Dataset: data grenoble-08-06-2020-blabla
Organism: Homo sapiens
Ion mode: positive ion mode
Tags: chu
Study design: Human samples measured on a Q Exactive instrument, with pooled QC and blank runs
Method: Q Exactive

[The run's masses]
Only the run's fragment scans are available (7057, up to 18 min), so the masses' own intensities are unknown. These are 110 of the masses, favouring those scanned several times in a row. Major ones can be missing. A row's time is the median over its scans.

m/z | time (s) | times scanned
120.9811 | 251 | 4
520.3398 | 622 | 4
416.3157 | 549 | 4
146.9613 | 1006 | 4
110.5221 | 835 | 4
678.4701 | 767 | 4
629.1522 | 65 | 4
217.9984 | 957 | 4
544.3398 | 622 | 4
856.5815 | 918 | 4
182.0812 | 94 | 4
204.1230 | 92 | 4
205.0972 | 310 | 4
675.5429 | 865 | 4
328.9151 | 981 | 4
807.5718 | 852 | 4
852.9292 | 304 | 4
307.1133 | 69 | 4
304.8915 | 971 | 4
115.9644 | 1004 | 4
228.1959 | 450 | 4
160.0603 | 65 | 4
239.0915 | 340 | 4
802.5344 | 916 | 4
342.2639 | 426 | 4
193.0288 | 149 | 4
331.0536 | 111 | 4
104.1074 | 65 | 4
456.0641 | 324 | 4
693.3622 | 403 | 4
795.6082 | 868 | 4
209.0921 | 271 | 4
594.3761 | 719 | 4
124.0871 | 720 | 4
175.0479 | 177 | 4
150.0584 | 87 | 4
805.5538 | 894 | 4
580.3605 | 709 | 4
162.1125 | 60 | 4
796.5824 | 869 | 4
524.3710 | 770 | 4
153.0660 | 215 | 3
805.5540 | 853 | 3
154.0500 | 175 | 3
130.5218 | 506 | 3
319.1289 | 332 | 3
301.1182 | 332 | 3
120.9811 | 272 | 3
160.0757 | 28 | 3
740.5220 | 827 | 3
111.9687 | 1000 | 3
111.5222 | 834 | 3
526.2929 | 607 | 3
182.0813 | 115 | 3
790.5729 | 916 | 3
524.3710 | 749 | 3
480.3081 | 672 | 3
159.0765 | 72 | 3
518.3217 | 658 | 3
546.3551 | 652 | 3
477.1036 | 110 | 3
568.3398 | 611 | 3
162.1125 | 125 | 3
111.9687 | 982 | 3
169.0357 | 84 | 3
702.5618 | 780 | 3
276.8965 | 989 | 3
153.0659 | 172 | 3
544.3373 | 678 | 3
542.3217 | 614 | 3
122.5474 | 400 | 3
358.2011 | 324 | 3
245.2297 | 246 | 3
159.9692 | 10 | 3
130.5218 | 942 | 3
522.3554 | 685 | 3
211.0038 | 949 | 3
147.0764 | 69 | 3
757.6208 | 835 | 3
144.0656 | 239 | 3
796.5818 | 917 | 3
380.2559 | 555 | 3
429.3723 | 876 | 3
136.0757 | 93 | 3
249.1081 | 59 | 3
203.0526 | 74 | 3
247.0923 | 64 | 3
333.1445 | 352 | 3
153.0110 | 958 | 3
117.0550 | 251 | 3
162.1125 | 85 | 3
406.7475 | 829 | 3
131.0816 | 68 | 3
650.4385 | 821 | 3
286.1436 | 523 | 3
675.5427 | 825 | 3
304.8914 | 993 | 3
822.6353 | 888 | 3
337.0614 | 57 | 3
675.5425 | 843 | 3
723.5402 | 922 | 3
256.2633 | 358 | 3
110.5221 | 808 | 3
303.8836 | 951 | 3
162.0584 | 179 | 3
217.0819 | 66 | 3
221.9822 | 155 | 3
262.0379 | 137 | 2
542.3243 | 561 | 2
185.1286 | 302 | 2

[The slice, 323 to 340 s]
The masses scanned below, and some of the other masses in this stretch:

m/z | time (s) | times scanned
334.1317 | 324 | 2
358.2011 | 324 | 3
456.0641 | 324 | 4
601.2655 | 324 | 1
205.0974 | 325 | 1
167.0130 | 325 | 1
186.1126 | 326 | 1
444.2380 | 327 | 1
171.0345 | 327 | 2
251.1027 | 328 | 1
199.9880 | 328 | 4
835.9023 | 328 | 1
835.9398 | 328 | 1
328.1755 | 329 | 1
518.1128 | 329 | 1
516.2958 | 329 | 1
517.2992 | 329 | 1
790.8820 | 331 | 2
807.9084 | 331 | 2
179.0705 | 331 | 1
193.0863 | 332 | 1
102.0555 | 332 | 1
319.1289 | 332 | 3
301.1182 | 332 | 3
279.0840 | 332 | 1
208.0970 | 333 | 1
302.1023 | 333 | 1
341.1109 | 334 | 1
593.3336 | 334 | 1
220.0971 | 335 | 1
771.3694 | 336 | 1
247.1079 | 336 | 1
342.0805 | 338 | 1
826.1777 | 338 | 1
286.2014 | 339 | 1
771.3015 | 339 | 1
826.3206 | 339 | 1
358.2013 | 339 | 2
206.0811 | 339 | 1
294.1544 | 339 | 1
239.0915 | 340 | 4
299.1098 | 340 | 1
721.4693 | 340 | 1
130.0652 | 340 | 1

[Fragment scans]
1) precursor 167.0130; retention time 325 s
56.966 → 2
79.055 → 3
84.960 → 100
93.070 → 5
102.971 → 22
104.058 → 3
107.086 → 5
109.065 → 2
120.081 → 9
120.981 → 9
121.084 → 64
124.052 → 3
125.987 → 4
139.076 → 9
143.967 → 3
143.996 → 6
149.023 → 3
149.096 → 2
Reads as inorganic or metal-containing ion. A better scan would help confirm this. Confidence 0.78.

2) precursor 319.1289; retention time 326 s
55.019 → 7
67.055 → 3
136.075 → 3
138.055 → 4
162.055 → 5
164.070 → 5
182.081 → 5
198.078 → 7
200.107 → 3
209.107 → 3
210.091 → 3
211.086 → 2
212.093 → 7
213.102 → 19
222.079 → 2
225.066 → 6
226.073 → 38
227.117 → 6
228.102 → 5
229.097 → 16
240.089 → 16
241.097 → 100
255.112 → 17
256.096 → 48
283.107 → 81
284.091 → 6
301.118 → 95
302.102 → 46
Best ion formula, uncertain: C16H19N2O5+. Another ion of the same compound would help confirm this.

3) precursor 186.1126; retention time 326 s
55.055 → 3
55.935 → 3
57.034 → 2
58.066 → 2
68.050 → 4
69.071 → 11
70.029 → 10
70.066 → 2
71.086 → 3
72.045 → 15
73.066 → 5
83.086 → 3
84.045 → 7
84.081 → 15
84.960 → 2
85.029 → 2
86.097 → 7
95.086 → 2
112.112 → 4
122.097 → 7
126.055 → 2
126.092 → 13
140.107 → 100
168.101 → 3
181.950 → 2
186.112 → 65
Composition C9H16NO3+; not identified further. Confidence 1.00. Likely class: Carboxylic acids and derivatives.
Fragment ions: 186.112 = precursor | 140.107 = C8H14NO+ loss of CH2O2 | 126.092 = C7H12NO+ loss of C2H4O2 | 122.097 = C8H12N+ loss of CH2O2 + H2O | 112.112 = C7H14N+ loss of C2H2O3 | 86.097 = C5H12N+ | 84.081 = C5H10N+ | 84.045 = C4H6NO+ | 73.066 = C4H9O+ | 72.045 = C3H6NO+ | 70.029 = C3H4NO+ | 69.071 = C5H9+

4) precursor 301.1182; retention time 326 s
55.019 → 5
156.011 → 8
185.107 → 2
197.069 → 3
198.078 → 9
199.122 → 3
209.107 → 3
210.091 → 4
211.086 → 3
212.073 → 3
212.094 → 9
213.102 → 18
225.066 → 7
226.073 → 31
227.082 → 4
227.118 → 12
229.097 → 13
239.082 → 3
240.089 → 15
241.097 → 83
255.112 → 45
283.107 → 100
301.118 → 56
Likely formula C16H16N2O4 ([M+H]+, ion C16H17N2O4+).

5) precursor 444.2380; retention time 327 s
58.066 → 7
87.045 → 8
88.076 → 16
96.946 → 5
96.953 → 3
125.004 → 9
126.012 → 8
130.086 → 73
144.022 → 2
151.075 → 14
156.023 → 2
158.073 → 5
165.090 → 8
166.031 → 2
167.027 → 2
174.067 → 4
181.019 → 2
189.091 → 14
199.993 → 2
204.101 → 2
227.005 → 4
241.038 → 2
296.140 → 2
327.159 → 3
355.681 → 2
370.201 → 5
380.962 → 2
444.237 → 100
Best ion formula, uncertain: C25H34NO6+. Confidence 0.82. Likely class: Isoquinolines and derivatives.
Fragment ions: 444.237 = precursor | 189.091 = C12H13O2+ | 151.075 = C9H11O2+ | 130.086 = C6H12NO2+ | 88.076 = C4H10NO+ | 87.045 = C4H7O2+ | 58.066 = C3H8N+

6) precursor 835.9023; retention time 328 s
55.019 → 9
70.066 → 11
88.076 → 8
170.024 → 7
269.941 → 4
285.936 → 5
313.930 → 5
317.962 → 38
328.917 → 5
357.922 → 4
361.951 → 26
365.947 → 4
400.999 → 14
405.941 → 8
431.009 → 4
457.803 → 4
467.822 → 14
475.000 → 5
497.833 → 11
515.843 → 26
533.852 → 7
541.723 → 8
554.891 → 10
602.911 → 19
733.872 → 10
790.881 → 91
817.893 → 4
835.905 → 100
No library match. No confident formula. Small ions: 88.076 C4H10NO+, 70.066 C4H8N+.

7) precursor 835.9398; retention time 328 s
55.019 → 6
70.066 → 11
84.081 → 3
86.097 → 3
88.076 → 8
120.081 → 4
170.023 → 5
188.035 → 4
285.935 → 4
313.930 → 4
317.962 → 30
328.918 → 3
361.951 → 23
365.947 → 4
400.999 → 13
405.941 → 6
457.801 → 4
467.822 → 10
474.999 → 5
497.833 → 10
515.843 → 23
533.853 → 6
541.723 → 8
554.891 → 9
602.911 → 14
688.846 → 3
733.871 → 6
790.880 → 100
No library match. No confident formula. Small ions: 88.076 C4H10NO+, 70.066 C4H8N+.

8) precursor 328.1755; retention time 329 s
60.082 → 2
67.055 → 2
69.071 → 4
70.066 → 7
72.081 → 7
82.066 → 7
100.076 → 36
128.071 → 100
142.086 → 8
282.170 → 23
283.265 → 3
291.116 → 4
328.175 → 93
Best ion formula, uncertain: C16H26NO6+. Confidence 0.83.
Fragment ions: 328.175 = precursor | 142.086 = C7H12NO2+ | 128.071 = C6H10NO2+ | 100.076 = C5H10NO+ | 82.066 = C5H8N+ | 72.081 = C4H10N+ | 70.066 = C4H8N+

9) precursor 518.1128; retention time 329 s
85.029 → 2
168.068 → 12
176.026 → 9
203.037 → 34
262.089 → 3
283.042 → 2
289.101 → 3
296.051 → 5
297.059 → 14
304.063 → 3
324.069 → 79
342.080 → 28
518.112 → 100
Tentatively 1-hydroxymidazolam beta-glucuronide, O=C(O)C1OC(OCc2ncc3n2-c2ccc(Cl)cc2C(c2ccccc2F)=NC3)C(O)C(O)C1O or a related isomer (C24H21ClFN3O7, [M+H]+). Confidence 0.61. Likely class: Benzodiazepines.
Fragment ions: 518.112 = precursor | 342.080 = C21H13ClN3+ | 262.089 = C14H13FNO3+ | 203.037 = C11H8ClN2+ | 168.068 = C5H11FNO4+

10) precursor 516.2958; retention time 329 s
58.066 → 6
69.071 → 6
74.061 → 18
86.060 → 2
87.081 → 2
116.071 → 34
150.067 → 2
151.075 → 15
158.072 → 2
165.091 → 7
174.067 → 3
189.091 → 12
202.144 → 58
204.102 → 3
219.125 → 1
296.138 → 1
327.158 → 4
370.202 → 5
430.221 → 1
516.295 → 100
[M]+ of C29H42NO7, probably COc1ccc(CC2c3cc(OC)c(OC)cc3CC[N+]2(C)CCC(=O)OCCCCCO)cc1OC. Confidence 0.75. Likely class: Isoquinolines and derivatives.
Chance of each structure for C29H42NO7 [M]+: COc1ccc(CC2c3cc(OC)c(OC)cc3CC[N+]2(C)CCC(=O)OCCCCCO)cc1OC 0.75 | something else 0.25
Fragment ions: 516.295 = precursor | 370.202 = C22H28NO4+ | 204.102 = C12H14NO2+ | 202.144 = C10H20NO3+ | 189.091 = C12H13O2+ | 165.091 = C10H13O2+ | 151.075 = C9H11O2+ (*Cc1ccc(OC)c(OC)c1) | 116.071 = C5H10NO2+ | 74.061 = C3H8NO+ | 69.071 = C5H9+ | 58.066 = C3H8N+

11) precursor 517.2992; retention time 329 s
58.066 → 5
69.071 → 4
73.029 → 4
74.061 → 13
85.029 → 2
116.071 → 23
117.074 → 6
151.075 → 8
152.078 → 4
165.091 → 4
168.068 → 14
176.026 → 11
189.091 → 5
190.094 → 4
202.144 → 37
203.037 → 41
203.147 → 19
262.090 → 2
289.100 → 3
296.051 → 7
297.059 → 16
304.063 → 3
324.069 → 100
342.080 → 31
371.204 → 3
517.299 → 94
Composition C29H42NO7+; not identified further. The selected precursor is its M+1 isotope peak.

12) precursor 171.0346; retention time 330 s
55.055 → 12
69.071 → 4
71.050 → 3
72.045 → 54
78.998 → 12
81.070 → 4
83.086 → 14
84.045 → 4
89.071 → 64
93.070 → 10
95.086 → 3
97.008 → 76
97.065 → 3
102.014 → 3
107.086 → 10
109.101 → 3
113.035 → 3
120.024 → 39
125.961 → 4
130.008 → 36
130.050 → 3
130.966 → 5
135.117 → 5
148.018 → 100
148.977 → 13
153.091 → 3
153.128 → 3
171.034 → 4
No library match. No confident formula. Small ions: 93.070 C7H9+.

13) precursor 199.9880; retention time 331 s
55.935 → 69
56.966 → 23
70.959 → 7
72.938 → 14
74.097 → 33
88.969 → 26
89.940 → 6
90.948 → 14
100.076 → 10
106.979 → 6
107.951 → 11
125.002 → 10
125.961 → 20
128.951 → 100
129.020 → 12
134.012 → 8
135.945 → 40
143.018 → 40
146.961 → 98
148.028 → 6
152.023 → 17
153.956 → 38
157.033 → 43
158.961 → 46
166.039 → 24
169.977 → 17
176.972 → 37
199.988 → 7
Reads as inorganic or metal-containing ion. Confidence 0.80.

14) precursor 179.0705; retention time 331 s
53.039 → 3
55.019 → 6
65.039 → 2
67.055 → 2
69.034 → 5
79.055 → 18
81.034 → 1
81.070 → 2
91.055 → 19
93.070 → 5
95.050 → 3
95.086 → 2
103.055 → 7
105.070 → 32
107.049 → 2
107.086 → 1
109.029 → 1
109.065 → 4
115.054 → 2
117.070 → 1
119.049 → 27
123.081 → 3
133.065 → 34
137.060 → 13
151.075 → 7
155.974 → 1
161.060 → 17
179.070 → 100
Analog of 1-acetyl-2,4-dimethoxybenzene (COc1ccc(C(C)=O)c(OC)c1); mass difference -2.0157, -H2. So [M+H]+ of C10H10O3. The scaffold is a hypothesis.
Fragment ions: 179.070 = precursor | 161.060 = C10H9O2+ loss of H2O | 151.075 = C9H11O2+ loss of CO | 137.060 = C8H9O2+ loss of C2H2O | 133.065 = C9H9O+ loss of CH2O2 | 123.081 = C8H11O+ loss of C2O2 | 119.049 = C8H7O+ loss of C2H4O2 | 117.070 = C9H9+ loss of CH2O3 | 115.054 = C9H7+ loss of CH2O2 + H2O | 109.065 = C7H9O+ loss of C3H2O2 | 107.086 = C8H11+ loss of C2O3 | 107.049 = C7H7O+ loss of C3H4O2 | 105.070 = C8H9+ loss of C2H2O3 | 103.055 = C8H7+ loss of C2H4O3 | 95.086 = C7H11+ loss of C3O3 | 95.050 = C6H7O+ loss of C4H4O2 | 93.070 = C7H9+ loss of C3H2O3 | 91.055 = C7H7+ loss of C3H4O3 | 79.055 = C6H7+ | 55.019 = C3H3O+ | 53.039 = C4H5+

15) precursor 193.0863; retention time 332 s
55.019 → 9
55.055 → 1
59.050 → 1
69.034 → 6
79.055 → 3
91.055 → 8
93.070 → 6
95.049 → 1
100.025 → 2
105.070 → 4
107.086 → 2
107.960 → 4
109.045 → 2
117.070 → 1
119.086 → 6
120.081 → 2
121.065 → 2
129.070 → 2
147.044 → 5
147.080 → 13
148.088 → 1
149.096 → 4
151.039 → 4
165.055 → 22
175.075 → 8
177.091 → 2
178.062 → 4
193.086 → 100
Composition C11H13O3+; not identified further. May be an in-source fragment. Confidence 0.99.
Fragment ions: 193.086 = precursor | 178.062 = C10H10O3+• | 175.075 = C11H11O2+ loss of H2O | 165.055 = C9H9O3+ loss of C2H4 | 151.039 = C8H7O3+ loss of C3H6 | 149.096 = C10H13O+ loss of CO2 | 147.080 = C10H11O+ loss of CH2O2 | 147.044 = C9H7O2+ loss of C2H6O | 129.070 = C10H9+ loss of CH2O2 + H2O | 121.065 = C8H9O+ loss of C3H4O2 | 119.086 = C9H11+ loss of C2H2O3 | 117.070 = C9H9+ loss of C2H4O3 | 107.086 = C8H11+ loss of C3H2O3 | 105.070 = C8H9+ loss of C3H4O3 | 95.049 = C6H7O+ loss of C5H6O2 | 93.070 = C7H9+ | 91.055 = C7H7+ | 79.055 = C6H7+ | 69.034 = C4H5O+ | 59.050 = C3H7O+ | 55.055 = C4H7+ | 55.019 = C3H3O+

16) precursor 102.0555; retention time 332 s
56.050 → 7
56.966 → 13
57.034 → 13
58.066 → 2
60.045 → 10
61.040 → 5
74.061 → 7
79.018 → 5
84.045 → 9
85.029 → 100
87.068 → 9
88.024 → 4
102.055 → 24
Likely formula C4H7NO2 ([M+H]+, ion C4H8NO2+). Confidence 0.75.
Chance of each structure for C4H7NO2 [M+H]+: Acetoacetamide, CC(=O)CC(N)=O 0.27 | something else 0.73
Fragment ions: 102.055 = precursor | 85.029 = C4H5O2+ loss of NH3 | 84.045 = C4H6NO+ loss of H2O | 74.061 = C3H8NO+ loss of CO | 60.045 = C2H6NO+ loss of C2H2O | 57.034 = C3H5O+ loss of CH3NO | 56.050 = C3H6N+ loss of CH2O2

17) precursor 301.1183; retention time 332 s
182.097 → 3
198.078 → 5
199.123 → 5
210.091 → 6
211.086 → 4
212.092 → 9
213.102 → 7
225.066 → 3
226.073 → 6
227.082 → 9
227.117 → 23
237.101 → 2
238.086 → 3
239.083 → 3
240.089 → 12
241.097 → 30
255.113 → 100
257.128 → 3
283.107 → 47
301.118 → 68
Likely formula C16H16N2O4 ([M+H]+, ion C16H17N2O4+).

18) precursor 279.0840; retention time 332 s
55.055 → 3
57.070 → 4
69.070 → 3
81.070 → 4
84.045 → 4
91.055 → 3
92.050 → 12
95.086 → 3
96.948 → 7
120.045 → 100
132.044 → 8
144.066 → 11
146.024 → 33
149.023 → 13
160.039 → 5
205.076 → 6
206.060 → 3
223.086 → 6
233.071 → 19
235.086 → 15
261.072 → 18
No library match. No confident formula. Small ions: 144.066 C6H10NO3+, 132.044 C8H6NO+, 92.050 C6H6N+.

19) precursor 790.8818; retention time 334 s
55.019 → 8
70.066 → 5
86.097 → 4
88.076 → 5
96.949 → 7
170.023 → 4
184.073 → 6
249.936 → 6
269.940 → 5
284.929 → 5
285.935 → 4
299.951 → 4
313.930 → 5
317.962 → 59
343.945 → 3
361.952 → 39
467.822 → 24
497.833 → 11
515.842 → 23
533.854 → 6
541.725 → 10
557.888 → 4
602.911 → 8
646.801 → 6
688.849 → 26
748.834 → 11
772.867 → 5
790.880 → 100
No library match. No confident formula. Small ions: 88.076 C4H10NO+, 86.097 C5H12N+, 70.066 C4H8N+.

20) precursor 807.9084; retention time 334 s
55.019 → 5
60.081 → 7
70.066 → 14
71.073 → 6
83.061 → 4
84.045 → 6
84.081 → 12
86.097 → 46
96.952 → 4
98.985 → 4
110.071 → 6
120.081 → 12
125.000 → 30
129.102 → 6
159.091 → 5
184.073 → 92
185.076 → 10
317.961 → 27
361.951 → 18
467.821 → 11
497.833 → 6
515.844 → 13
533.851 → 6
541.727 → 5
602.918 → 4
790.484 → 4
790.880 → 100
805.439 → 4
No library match. No confident formula. Small ions: 129.102 C6H13N2O+, 120.081 C8H10N+, 110.071 C5H8N3+, 86.097 C5H12N+, 84.081 C5H10N+, 84.045 C4H6NO+, 70.066 C4H8N+, 60.081 C3H10N+.

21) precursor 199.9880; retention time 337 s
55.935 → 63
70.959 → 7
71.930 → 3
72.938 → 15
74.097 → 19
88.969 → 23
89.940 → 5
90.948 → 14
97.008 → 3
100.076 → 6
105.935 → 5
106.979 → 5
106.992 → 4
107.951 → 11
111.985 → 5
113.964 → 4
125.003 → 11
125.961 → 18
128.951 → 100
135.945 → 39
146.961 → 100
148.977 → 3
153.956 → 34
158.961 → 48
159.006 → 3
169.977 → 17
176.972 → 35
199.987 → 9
Reads as inorganic or metal-containing ion. Confidence 0.80.

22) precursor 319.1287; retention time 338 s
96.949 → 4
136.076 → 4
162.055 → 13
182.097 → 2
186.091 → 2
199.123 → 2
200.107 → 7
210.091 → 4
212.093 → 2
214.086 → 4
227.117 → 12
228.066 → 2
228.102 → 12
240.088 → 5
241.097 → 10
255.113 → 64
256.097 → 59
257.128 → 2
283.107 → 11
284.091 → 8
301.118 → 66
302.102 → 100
Composition C16H19N2O5+; not identified further.

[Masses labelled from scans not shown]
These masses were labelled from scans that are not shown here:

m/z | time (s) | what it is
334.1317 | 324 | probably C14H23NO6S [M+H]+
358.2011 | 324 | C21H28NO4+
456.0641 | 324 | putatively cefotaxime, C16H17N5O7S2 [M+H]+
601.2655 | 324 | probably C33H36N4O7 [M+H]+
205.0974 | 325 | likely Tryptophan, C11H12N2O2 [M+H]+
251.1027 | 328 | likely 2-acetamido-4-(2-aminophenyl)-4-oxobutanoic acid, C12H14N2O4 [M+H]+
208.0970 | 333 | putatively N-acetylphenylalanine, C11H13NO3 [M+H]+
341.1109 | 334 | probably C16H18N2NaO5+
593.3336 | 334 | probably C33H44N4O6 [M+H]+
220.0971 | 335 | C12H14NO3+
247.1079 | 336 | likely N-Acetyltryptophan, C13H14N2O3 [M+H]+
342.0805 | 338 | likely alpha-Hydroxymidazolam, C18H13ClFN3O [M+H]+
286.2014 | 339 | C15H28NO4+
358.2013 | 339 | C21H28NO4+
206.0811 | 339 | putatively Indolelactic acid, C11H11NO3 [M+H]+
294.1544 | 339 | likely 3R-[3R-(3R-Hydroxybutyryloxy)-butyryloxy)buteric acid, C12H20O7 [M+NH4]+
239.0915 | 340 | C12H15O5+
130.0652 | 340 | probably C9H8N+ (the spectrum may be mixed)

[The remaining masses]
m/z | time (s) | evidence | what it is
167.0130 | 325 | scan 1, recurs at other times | probably an inorganic or metal-containing ion (perhaps background, or a peak's tail)
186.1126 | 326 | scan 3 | C9H16NO3+
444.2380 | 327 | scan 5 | tentatively C25H34NO6+
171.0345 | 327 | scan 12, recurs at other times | unlabelled (perhaps background, or a peak's tail)
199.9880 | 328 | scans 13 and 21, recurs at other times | probably an inorganic or metal-containing ion (perhaps background, or a peak's tail)
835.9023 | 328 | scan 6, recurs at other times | unlabelled (perhaps background, or a peak's tail)
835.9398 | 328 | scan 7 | unlabelled
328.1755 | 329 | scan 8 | tentatively C16H26NO6+
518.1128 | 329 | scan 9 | tentatively 1-hydroxymidazolam beta-glucuronide or an isomer, C24H21ClFN3O7 [M+H]+
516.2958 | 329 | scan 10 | likely COc1ccc(CC2c3cc(OC)c(OC)cc3CC[N+]2(C)CCC(=O)OCCCCCO)cc1OC, C29H42NO7 [M]+
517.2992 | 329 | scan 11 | perhaps an isotope peak of C29H42NO7+
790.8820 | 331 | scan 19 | unlabelled
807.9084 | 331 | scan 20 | unlabelled
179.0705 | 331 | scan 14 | probably C10H10O3 [M+H]+
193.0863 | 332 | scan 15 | C11H13O3+
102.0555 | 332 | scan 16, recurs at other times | probably C4H7NO2 [M+H]+ (perhaps background, or a peak's tail)
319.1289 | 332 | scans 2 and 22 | tentatively C16H19N2O5+
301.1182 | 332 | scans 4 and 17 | probably C16H16N2O4 [M+H]+
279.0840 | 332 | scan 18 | unlabelled
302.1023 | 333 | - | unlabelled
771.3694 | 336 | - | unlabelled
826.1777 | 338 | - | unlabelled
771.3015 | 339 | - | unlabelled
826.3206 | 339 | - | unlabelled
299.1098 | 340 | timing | probably [M+Na]+ of the molecule that gives 294.1544 (C12H20O7)
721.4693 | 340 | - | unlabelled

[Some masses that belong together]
- At 339 s, 2 masses probably come from one molecule, likely 3R-[3R-(3R-Hydroxybutyryloxy)-butyryloxy)buteric acid (C12H20O7): 294.1544 [M+NH4]+ and 299.1098 [M+Na]+.